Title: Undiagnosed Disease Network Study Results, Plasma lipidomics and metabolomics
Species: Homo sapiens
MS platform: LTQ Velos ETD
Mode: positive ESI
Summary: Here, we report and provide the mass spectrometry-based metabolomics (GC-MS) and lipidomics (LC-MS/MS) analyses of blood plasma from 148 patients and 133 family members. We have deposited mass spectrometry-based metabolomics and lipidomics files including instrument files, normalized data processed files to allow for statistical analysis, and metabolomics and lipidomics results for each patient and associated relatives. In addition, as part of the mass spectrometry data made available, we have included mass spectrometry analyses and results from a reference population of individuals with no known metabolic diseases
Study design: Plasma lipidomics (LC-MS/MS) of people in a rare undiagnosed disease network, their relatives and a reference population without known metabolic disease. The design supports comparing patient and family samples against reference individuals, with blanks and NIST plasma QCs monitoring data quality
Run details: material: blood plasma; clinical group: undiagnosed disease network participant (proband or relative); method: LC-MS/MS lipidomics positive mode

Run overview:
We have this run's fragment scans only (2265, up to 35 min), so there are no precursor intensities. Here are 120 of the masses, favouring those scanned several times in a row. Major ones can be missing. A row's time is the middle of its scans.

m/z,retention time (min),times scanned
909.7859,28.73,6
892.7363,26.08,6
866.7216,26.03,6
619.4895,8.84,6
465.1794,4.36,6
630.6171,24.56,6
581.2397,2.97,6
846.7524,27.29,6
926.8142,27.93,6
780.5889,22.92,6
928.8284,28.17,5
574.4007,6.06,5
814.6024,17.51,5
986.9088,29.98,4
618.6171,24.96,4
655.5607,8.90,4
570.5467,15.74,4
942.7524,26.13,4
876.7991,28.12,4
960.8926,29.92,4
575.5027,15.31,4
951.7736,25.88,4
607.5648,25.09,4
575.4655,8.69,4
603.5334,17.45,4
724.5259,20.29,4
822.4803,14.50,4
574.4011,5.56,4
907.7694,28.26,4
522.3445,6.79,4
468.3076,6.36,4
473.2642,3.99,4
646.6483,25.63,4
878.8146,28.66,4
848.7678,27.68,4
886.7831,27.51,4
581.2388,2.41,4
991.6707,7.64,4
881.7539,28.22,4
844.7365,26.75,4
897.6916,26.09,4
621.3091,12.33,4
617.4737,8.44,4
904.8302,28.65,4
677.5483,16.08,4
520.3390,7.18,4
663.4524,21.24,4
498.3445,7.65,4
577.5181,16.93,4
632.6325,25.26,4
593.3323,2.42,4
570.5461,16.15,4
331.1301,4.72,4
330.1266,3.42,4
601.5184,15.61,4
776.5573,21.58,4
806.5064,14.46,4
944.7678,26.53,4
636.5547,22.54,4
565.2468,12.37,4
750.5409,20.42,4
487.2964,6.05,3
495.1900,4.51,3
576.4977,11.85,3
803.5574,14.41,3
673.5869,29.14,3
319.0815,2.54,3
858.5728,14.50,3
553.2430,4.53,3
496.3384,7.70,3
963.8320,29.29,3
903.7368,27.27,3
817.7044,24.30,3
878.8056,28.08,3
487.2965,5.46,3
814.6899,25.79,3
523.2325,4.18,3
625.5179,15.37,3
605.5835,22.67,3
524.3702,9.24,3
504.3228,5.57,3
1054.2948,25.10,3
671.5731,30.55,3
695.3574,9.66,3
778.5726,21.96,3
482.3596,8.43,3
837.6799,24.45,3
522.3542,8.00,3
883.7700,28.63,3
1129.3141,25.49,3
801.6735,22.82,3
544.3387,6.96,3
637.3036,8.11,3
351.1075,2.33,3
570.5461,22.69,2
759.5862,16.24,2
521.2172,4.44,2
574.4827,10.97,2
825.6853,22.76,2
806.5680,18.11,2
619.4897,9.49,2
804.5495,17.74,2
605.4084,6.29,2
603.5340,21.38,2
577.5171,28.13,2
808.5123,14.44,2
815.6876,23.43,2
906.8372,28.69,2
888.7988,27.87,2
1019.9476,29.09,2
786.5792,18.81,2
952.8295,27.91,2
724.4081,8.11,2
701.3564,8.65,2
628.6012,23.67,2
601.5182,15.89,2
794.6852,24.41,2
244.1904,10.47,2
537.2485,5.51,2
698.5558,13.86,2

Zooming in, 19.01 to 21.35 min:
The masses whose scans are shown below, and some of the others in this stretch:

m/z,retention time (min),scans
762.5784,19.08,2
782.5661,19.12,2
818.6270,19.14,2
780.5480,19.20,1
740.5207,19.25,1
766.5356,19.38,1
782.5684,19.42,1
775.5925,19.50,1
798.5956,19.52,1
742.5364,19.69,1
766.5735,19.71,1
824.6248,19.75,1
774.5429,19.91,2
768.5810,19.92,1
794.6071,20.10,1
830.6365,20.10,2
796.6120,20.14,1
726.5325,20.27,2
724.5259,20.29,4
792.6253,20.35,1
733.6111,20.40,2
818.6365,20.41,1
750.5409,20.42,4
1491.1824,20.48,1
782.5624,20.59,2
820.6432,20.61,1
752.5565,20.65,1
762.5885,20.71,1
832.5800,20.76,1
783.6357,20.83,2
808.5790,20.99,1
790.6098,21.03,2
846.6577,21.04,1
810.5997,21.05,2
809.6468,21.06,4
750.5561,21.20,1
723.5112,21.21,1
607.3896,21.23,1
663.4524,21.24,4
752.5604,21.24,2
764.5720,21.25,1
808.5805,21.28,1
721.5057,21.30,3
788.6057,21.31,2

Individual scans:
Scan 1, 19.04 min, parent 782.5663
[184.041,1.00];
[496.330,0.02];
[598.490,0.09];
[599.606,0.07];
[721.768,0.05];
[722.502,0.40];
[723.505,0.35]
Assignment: Tentative composition C44H81NO8P+.

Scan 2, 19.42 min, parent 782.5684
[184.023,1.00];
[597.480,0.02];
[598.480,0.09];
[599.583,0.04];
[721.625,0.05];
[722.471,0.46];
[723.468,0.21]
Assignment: Tentative composition C44H81NO8P+. This scan alone may not settle the call.

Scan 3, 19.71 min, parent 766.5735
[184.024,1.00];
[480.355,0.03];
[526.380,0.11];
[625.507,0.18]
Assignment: Tentative composition C44H81NO7P+.

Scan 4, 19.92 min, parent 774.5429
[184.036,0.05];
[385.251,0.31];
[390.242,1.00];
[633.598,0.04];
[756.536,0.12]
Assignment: Composition C45H77NO7P+; not identified further. This scan alone may not settle the call. Estimated probability 0.97.

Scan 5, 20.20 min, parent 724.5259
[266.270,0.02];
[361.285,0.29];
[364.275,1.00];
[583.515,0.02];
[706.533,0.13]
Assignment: Tentative composition C41H75NO7P+. This scan alone may not settle the call. Estimated probability 0.82.

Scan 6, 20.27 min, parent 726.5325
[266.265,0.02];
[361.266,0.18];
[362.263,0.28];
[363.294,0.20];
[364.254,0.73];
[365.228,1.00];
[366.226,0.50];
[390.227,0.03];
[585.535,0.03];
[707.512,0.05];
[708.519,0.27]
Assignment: Composition C41H75NO7P+; not identified further. What was isolated is the M+2 isotope of that ion.

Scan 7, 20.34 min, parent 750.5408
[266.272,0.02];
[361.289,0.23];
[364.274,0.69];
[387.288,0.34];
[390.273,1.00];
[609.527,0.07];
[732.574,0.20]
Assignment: Composition C43H77NO7P+; not identified further. Estimated probability 0.90.

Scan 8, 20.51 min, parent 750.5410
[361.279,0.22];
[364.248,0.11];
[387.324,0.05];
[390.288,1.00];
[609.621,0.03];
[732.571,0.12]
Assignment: Likely the lipid PE O-38:6 (C43H76NO7P, [M+H]+). This scan alone may not settle the call. Estimated probability 0.79.

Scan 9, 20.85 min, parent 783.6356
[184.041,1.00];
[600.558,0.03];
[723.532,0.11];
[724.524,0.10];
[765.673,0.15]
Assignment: Tentative composition C45H88N2O6P+. This scan alone may not settle the call.

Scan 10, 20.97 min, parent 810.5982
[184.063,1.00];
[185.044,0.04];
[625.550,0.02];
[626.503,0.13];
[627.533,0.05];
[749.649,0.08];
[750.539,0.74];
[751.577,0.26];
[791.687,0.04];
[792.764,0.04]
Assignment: Fragments: 627.533 C41H71O4+, 185.044 C8H9O5+. Tentative composition C46H85NO8P+. Much of the strong signal is not assigned to this ion.

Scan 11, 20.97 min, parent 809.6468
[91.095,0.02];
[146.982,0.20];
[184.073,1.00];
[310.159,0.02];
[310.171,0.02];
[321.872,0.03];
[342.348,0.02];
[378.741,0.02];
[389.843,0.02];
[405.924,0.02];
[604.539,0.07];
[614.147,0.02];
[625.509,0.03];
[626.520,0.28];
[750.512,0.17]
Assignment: Tentatively the lipid SM 42:4;O2 (C47H89N2O6P, [M+H]+). This scan alone may not settle the call. Estimated probability 0.57.

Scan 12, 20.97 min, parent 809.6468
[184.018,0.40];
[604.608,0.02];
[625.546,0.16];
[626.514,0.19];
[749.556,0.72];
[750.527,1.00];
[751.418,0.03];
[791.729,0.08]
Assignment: Tentative composition C47H90N2O6P+. This scan alone may not settle the call. Much of the strong signal is not assigned to this ion.

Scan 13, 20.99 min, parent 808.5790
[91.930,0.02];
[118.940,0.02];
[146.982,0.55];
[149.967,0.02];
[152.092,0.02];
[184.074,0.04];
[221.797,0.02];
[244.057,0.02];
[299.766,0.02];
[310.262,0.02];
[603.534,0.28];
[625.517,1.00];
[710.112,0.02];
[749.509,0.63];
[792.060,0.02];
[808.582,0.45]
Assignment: Fragments: 749.509 C41H75NaO8P+, 146.982 C2H5NaO4P+. Tentative composition C44H84NNaO8P+. Estimated probability 0.64. Class: Glycerophospholipids.

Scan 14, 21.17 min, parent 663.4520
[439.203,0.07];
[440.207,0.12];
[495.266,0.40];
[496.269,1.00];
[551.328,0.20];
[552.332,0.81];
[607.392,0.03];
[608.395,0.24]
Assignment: Peaks explained: 551.328 C34H48O4P+, 495.266 C30H40O4P+, 439.203 C26H32O4P+. [M+H]+ of C42H63O4P, probably Tris(2,4-di-tert-butylphenyl)phosphate, CC(C)(C)c1ccc(OP(=O)(Oc2ccc(C(C)(C)C)cc2C(C)(C)C)Oc2ccc(C(C)(C)C)cc2C(C)(C)C)c(C(C)(C)C)c1.

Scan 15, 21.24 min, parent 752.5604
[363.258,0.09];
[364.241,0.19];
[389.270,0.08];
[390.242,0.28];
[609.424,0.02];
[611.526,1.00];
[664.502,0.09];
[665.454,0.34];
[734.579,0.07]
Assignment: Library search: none. Tentative formulas, best first: C50H74NO4+ 0.24.

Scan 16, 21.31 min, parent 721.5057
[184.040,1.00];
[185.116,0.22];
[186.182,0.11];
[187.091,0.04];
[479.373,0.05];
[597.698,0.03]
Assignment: Tentative composition C38H73O12+. This scan alone may not settle the call. Much of the strong signal is not assigned to this ion.

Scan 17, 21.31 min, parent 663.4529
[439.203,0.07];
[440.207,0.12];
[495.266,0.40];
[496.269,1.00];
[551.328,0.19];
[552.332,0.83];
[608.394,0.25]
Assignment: Assigned product ions: 551.328 C34H48O4P+, 495.266 C30H40O4P+, 439.203 C26H32O4P+. [M+H]+ of C42H63O4P, probably Tris(2,4-di-tert-butylphenyl)phosphate, CC(C)(C)c1ccc(OP(=O)(Oc2ccc(C(C)(C)C)cc2C(C)(C)C)Oc2ccc(C(C)(C)C)cc2C(C)(C)C)c(C(C)(C)C)c1.

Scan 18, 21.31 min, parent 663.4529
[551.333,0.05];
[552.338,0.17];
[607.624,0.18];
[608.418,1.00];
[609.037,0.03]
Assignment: Composition C42H64O4P+; not identified further. This scan alone may not settle the call.

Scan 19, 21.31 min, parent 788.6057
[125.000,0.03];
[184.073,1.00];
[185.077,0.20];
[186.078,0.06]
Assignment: Tentative composition C44H85NO8P+. What was isolated is the M+2 isotope of that ion. Estimated probability 0.90.

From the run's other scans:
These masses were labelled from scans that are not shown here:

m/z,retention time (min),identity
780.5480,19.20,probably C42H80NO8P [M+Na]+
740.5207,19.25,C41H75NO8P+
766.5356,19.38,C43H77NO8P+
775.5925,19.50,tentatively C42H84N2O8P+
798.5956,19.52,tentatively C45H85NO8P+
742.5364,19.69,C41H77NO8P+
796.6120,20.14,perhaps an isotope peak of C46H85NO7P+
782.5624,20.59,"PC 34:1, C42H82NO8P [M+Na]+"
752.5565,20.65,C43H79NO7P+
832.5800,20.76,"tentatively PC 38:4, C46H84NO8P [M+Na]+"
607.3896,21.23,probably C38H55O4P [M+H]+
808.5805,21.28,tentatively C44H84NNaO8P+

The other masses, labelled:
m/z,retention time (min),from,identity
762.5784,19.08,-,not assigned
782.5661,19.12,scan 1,tentatively C44H81NO8P+
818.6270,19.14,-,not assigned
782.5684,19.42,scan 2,tentatively C44H81NO8P+
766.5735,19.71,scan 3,tentatively C44H81NO7P+
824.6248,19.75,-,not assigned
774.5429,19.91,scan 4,probably C45H77NO7P+
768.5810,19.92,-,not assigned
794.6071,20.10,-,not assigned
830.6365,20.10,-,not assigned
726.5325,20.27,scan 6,perhaps an isotope peak of C41H75NO7P+
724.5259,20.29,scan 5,tentatively C41H75NO7P+
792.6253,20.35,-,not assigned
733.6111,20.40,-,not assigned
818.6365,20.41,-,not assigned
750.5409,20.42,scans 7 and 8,"likely PE O-38:6, C43H76NO7P [M+H]+"
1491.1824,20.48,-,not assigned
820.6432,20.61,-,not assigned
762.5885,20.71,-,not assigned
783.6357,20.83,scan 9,tentatively C45H88N2O6P+
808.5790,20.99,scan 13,tentatively C44H84NNaO8P+
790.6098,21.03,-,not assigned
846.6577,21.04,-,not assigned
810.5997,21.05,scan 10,tentatively C46H85NO8P+ (the spectrum may be mixed)
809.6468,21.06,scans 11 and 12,"tentatively SM 42:4;O2, C47H89N2O6P [M+H]+"
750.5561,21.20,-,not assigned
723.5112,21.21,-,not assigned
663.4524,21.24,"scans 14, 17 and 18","likely Tris(2,4-di-tert-butylphenyl)phosphate, C42H63O4P [M+H]+, usually a lab contaminant"
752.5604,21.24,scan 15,not assigned
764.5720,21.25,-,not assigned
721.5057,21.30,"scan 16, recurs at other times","tentatively C38H73O12+ (the spectrum may be mixed) (perhaps background, or a peak's tail)"
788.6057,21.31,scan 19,perhaps an isotope peak of C44H85NO8P+